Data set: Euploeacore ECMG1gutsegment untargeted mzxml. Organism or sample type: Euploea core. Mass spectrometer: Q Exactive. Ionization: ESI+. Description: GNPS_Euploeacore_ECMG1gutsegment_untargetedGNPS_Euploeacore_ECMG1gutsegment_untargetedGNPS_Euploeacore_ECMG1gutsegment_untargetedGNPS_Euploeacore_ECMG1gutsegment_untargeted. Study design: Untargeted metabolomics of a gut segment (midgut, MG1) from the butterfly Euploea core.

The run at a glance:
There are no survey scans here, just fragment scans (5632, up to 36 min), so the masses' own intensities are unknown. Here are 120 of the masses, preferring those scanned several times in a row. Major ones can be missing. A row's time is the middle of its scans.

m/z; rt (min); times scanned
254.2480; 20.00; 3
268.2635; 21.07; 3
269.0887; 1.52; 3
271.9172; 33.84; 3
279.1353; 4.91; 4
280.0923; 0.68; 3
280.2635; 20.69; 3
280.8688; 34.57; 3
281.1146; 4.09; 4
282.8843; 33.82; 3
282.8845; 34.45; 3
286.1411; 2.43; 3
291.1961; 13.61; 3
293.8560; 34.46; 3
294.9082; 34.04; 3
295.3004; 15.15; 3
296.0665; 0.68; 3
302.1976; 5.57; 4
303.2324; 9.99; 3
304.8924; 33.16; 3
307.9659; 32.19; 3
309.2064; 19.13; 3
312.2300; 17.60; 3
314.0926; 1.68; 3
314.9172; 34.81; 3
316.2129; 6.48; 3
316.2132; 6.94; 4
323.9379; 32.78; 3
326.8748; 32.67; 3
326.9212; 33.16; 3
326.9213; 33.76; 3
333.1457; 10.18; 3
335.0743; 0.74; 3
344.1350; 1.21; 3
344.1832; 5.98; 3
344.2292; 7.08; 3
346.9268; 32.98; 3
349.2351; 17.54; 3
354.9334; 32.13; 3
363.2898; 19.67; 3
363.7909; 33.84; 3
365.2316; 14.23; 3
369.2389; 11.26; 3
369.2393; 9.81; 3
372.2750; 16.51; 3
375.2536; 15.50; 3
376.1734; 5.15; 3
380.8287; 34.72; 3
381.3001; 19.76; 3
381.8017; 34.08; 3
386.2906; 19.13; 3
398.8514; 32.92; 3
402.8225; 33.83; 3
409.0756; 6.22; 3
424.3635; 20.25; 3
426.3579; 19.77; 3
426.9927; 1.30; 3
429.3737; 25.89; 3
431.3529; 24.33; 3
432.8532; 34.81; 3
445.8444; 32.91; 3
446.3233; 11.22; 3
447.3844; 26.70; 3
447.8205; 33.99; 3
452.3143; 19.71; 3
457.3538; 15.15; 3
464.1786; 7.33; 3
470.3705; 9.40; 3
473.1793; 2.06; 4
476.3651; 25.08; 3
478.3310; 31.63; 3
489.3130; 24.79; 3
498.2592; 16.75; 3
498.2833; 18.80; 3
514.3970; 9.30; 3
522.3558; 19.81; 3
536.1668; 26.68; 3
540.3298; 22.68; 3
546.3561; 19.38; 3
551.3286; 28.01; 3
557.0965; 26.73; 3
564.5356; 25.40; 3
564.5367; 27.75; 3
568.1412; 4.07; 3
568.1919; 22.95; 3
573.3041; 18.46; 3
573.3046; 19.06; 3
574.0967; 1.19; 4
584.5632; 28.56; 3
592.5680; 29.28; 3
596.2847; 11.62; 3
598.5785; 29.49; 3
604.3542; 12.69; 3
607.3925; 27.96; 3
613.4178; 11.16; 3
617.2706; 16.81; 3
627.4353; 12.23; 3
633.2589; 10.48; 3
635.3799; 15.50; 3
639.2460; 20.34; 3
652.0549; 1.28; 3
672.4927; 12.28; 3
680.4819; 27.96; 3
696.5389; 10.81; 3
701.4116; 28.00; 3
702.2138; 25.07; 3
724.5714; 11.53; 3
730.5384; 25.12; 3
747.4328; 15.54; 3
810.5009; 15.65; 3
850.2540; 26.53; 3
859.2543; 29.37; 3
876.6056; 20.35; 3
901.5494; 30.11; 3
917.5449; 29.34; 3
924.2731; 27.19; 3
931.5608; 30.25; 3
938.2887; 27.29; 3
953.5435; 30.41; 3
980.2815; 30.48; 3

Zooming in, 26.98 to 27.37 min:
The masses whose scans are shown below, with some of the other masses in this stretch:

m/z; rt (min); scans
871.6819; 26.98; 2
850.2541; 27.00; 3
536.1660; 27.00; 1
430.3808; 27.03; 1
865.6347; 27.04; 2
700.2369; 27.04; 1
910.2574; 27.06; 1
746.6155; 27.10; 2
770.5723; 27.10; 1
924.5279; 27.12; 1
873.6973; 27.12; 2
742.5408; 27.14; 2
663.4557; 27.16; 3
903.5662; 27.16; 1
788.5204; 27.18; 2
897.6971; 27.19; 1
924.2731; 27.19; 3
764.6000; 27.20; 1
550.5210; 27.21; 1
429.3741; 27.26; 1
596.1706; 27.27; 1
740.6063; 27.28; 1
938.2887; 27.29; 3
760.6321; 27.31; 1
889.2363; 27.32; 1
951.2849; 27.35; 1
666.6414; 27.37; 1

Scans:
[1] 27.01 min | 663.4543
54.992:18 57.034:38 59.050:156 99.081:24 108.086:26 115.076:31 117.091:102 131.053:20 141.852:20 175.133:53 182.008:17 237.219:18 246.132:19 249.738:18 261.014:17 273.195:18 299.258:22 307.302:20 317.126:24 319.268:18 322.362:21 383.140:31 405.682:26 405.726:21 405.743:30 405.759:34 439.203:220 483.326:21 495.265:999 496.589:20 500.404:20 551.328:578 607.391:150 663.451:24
Formula C42H63O4P, ion [M+H]+. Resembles Tris(2,4-di-tert-butylphenyl)phosphate (C(C)(C)(C)c1cc(C(C)(C)C)ccc1OP(=O)(Oc1ccc(C(C)(C)C)cc1C(C)(C)C)Oc1ccc(C(C)(C)C)cc1C(C)(C)C) but not peak for peak; possibly an isomer. Compound class: Organic acids and derivatives > Organic phosphoric acids and derivatives.
Peak formulas, by exact mass:
m/z 383.140 C22H24O4P+
m/z 439.203 C26H32O4P+
m/z 495.265 C30H40O4P+
m/z 551.328 C34H48O4P+
m/z 607.391 C38H56O4P+ (loss of C4H8)
m/z 663.451 C42H64O4P+ (precursor)

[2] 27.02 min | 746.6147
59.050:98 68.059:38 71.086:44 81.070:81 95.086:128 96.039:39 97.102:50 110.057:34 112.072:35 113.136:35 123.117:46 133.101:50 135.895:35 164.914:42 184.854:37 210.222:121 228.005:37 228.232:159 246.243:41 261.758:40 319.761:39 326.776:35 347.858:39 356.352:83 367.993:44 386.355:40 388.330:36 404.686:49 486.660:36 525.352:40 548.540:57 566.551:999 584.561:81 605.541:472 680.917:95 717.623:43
Ion C42H84NO9+, likely [M+H]+ of C42H83NO9; structure open. Estimated probability 0.94. Likely class: Sphingolipids.
Peak formulas, by exact mass:
m/z 59.050 C3H7O+
m/z 71.086 C5H11+
m/z 81.070 C6H9+
m/z 95.086 C7H11+
m/z 97.102 C7H13+
m/z 123.117 C9H15+
m/z 133.101 C10H13+
m/z 210.222 C14H28N+
m/z 228.232 C14H30NO+
m/z 246.243 C14H32NO2+
m/z 356.352 C22H46NO2+
m/z 548.540 C36H70NO2+
m/z 566.551 C36H72NO3+
m/z 584.561 C36H74NO4+

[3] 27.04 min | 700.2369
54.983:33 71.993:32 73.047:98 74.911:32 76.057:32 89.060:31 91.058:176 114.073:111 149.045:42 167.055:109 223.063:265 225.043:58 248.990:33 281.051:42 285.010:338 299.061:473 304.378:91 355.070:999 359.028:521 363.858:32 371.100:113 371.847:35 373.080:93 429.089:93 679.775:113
Likely siloxane background ion. Estimated probability 0.95.

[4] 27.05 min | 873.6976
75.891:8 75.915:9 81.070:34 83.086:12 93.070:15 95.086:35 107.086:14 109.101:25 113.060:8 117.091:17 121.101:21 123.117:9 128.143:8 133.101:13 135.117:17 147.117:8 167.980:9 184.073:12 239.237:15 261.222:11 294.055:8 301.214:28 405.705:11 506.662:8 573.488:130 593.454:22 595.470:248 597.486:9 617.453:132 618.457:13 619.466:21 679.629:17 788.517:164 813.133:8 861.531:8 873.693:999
Ion C55H94NaO6+, likely [M+Na]+ of C55H94O6; structure open. Estimated probability 0.94. Likely class: Glycerolipids.
Peak formulas, by exact mass:
m/z 81.070 C6H9+
m/z 83.086 C6H11+
m/z 93.070 C7H9+
m/z 95.086 C7H11+
m/z 107.086 C8H11+
m/z 109.101 C8H13+
m/z 117.091 C6H13O2+
m/z 121.101 C9H13+
m/z 133.101 C10H13+
m/z 135.117 C10H15+
m/z 239.237 C16H31O+
m/z 261.222 C18H29O+
m/z 301.214 C18H30NaO2+
m/z 593.454 C37H62NaO4+
m/z 617.453 C39H62NaO4+
m/z 873.693 C55H94NaO6+ (precursor)

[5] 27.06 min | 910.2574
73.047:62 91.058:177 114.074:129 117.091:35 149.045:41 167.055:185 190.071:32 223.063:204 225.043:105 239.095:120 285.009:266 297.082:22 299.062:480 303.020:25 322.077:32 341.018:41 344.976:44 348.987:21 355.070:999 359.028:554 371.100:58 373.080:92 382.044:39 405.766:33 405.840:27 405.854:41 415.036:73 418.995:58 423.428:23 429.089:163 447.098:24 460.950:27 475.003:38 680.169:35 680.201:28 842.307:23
Likely siloxane background ion. Estimated probability 0.95.

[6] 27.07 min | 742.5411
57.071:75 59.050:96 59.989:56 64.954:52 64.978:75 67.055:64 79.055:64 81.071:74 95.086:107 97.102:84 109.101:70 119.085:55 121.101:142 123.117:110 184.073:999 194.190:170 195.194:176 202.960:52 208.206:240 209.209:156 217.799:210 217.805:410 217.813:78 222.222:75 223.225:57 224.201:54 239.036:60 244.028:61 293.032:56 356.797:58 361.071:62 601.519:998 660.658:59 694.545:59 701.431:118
Ion formula C41H77NO8P+; adduct and structure open. Estimated probability 0.99. Likely class: Glycerophospholipids.
Peak formulas, by exact mass:
m/z 57.071 C4H9+
m/z 59.050 C3H7O+
m/z 67.055 C5H7+
m/z 79.055 C6H7+
m/z 81.071 C6H9+
m/z 95.086 C7H11+
m/z 97.102 C7H13+
m/z 109.101 C8H13+
m/z 119.085 C9H11+
m/z 121.101 C9H13+
m/z 123.117 C9H15+
m/z 184.073 C5H15NO4P+
m/z 194.190 C13H24N+
m/z 208.206 C14H26N+
m/z 222.222 C15H28N+
m/z 224.201 C14H26NO+
m/z 601.519 C39H69O4+

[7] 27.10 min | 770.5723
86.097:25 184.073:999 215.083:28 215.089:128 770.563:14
Ion C43H81NO8P+, likely [M+H]+ of C43H80NO8P; structure open. Estimated probability 0.91. Likely class: Glycerophospholipids.
Peak formulas, by exact mass:
m/z 184.073 C5H15NO4P+
m/z 770.563 C43H81NO8P+ (precursor)

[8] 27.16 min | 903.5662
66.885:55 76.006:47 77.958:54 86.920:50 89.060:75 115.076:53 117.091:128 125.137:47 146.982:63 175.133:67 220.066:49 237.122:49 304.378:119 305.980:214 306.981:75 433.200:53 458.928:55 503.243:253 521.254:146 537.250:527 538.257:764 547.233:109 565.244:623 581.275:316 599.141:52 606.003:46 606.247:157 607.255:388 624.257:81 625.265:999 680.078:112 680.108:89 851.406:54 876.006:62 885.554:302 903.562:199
Ion C55H75N4O7+, likely [M+H]+ of C55H74N4O7; structure open. Estimated probability 0.72.
Peak formulas, by exact mass:
m/z 115.076 C6H11O2+
m/z 117.091 C6H13O2+
m/z 175.133 C9H19O3+
m/z 537.250 C32H33N4O4+
m/z 547.233 C33H31N4O4+
m/z 565.244 C33H33N4O5+
m/z 581.275 C34H37N4O5+
m/z 606.247 C37H36NO7+
m/z 607.255 C35H35N4O6+
m/z 625.265 C35H37N4O7+
m/z 885.554 C55H73N4O6+ (loss of H2O)
m/z 903.562 C55H75N4O7+ (precursor)
Structure candidates for C55H74N4O7 [M+H]+, most likely first:
0.36 C=Cc1c(C)c2cc3nc(c4c5nc(cc6[nH]c(cc1[nH]2)c(C)c6CC)C(C)=C5C(=O)OC4(O)C(=O)OC)C(CCC(=O)OCC=C(C)CCCC(C)CCCC(C)CCCC(C)C)C3C
0.64 other

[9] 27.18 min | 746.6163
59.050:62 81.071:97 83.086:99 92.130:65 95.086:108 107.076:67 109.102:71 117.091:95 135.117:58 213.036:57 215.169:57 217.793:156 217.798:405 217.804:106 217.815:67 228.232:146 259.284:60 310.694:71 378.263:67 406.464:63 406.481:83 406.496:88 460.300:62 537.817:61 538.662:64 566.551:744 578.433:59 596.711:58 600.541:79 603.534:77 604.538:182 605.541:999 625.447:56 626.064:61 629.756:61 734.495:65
Best ion formula, uncertain: C42H84NO9+.

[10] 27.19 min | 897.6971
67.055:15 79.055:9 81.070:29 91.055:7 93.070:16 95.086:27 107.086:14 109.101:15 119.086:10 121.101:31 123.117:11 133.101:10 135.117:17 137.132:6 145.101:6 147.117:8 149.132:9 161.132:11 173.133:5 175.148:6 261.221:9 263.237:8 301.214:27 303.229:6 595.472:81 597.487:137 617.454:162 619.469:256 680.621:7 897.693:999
Ion C57H94NaO6+, likely [M+Na]+ of C57H94O6; structure open. Estimated probability 0.94. Likely class: Glycerolipids.
Peak formulas, by exact mass:
m/z 67.055 C5H7+
m/z 81.070 C6H9+
m/z 93.070 C7H9+
m/z 95.086 C7H11+
m/z 107.086 C8H11+
m/z 109.101 C8H13+
m/z 121.101 C9H13+
m/z 123.117 C9H15+
m/z 135.117 C10H15+
m/z 161.132 C12H17+
m/z 301.214 C18H30NaO2+
m/z 617.454 C39H62NaO4+
m/z 619.469 C39H64NaO4+
m/z 897.693 C57H94NaO6+ (precursor)

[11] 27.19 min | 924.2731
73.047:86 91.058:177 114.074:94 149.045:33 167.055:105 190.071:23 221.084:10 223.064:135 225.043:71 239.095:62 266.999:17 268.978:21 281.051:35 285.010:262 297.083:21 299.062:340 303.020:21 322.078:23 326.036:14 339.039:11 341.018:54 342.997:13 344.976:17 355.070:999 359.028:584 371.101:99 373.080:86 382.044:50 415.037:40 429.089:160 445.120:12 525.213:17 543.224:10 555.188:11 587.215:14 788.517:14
Likely siloxane background ion. Estimated probability 0.95.

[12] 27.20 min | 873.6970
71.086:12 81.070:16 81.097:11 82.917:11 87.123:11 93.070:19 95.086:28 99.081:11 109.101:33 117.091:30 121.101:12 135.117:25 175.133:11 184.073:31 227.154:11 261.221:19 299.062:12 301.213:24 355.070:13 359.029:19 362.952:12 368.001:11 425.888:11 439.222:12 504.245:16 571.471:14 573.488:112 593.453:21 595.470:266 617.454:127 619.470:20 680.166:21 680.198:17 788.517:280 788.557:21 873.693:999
Ion formula C55H94NaO6+; adduct and structure open. Estimated probability 0.97. Likely class: Glycerolipids.
Peak formulas, by exact mass:
m/z 71.086 C5H11+
m/z 81.070 C6H9+
m/z 93.070 C7H9+
m/z 95.086 C7H11+
m/z 109.101 C8H13+
m/z 117.091 C6H13O2+
m/z 121.101 C9H13+
m/z 135.117 C10H15+
m/z 261.221 C18H29O+
m/z 301.213 C18H30NaO2+
m/z 593.453 C37H62NaO4+
m/z 595.470 C37H64NaO4+
m/z 617.454 C39H62NaO4+
m/z 619.470 C39H64NaO4+
m/z 873.693 C55H94NaO6+ (precursor)

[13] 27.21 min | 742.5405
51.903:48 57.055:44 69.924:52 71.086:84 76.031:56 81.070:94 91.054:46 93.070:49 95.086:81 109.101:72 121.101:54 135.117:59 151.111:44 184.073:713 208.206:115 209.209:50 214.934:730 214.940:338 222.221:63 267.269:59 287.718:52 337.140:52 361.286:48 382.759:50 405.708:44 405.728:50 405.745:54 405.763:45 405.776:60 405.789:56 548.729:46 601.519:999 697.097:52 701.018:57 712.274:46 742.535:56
Ion formula C41H77NO8P+; adduct and structure open. Estimated probability 0.98. Likely class: Glycerophospholipids.
Peak formulas, by exact mass:
m/z 71.086 C5H11+
m/z 81.070 C6H9+
m/z 91.054 C7H7+
m/z 93.070 C7H9+
m/z 95.086 C7H11+
m/z 109.101 C8H13+
m/z 121.101 C9H13+
m/z 135.117 C10H15+
m/z 151.111 C10H15O+
m/z 184.073 C5H15NO4P+
m/z 208.206 C14H26N+
m/z 222.221 C15H28N+
m/z 267.269 C18H35O+
m/z 361.286 C20H42O3P+
m/z 601.519 C39H69O4+
m/z 742.535 C41H77NO8P+ (precursor)

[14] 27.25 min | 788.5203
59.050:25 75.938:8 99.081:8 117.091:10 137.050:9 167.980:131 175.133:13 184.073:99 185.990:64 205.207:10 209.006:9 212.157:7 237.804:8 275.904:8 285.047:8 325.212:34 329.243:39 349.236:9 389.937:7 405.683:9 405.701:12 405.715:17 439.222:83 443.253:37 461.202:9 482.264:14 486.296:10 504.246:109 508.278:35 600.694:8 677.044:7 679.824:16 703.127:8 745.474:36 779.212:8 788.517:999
Best ion formula, uncertain: C43H76NNaO8P+. Estimated probability 0.56.
Peak formulas, by exact mass:
m/z 59.050 C3H7O+
m/z 99.081 C6H11O+
m/z 117.091 C6H13O2+
m/z 175.133 C9H19O3+
m/z 349.236 C19H34NaO4+
m/z 439.222 C21H37NaO6P+
m/z 443.253 C21H41NaO6P+
m/z 482.264 C23H42NNaO6P+
m/z 486.296 C23H46NNaO6P+
m/z 788.517 C43H76NNaO8P+ (precursor)

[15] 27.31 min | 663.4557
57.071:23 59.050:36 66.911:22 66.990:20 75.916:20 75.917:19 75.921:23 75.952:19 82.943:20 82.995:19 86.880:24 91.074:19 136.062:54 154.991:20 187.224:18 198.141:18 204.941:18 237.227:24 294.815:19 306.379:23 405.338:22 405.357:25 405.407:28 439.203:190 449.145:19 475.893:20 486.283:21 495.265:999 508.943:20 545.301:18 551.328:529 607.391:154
[M+H]+ of C42H63O4P, probably Tris(2,4-di-tert-butylphenyl)phosphate, CC(C)(C)c1ccc(OP(=O)(Oc2ccc(C(C)(C)C)cc2C(C)(C)C)Oc2ccc(C(C)(C)C)cc2C(C)(C)C)c(C(C)(C)C)c1. Estimated probability 0.78. Likely class: Organic phosphoric acids and derivatives.
Peak formulas, by exact mass:
m/z 439.203 C26H32O4P+
m/z 495.265 C30H40O4P+
m/z 551.328 C34H48O4P+
m/z 607.391 C38H56O4P+ (loss of C4H8)
Structure candidates for C42H63O4P [M+H]+, most likely first:
0.78 Tris(2,4-di-tert-butylphenyl)phosphate, CC(C)(C)c1ccc(OP(=O)(Oc2ccc(C(C)(C)C)cc2C(C)(C)C)Oc2ccc(C(C)(C)C)cc2C(C)(C)C)c(C(C)(C)C)c1
0.04 tris(3,5-ditert-butylphenyl) phosphate, CC(C)(C)c1cc(OP(=O)(Oc2cc(C(C)(C)C)cc(C(C)(C)C)c2)Oc2cc(C(C)(C)C)cc(C(C)(C)C)c2)cc(C(C)(C)C)c1
0.18 other

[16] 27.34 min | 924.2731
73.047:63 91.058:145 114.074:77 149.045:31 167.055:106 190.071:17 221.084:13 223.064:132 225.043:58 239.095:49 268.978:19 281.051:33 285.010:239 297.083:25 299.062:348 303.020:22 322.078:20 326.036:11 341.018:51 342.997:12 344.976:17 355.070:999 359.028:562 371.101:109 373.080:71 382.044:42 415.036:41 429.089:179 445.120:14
Likely siloxane background ion. Estimated probability 0.95.

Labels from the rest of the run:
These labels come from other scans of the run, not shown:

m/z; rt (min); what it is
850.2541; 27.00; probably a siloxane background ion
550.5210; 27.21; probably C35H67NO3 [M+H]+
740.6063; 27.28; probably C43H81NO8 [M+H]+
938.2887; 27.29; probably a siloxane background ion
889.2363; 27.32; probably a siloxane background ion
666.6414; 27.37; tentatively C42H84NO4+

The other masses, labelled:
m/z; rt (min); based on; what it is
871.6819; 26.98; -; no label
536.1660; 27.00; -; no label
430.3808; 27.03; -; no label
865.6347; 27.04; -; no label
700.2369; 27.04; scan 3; probably a siloxane background ion
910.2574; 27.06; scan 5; probably a siloxane background ion
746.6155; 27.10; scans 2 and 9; probably C42H83NO9 [M+H]+
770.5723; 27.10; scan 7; probably C43H80NO8P [M+H]+
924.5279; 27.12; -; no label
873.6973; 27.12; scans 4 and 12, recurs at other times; probably C55H94O6 [M+Na]+ (perhaps background, or a peak's tail)
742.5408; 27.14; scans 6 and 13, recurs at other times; C41H77NO8P+ (perhaps background, or a peak's tail)
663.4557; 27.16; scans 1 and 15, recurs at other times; likely Tris(2,4-di-tert-butylphenyl)phosphate, C42H63O4P [M+H]+, usually a lab contaminant (perhaps background, or a peak's tail)
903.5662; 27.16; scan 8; probably C55H74N4O7 [M+H]+
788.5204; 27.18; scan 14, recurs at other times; tentatively C43H76NNaO8P+ (perhaps background, or a peak's tail)
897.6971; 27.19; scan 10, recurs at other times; probably C57H94O6 [M+Na]+ (perhaps background, or a peak's tail)
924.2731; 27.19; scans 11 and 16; probably a siloxane background ion
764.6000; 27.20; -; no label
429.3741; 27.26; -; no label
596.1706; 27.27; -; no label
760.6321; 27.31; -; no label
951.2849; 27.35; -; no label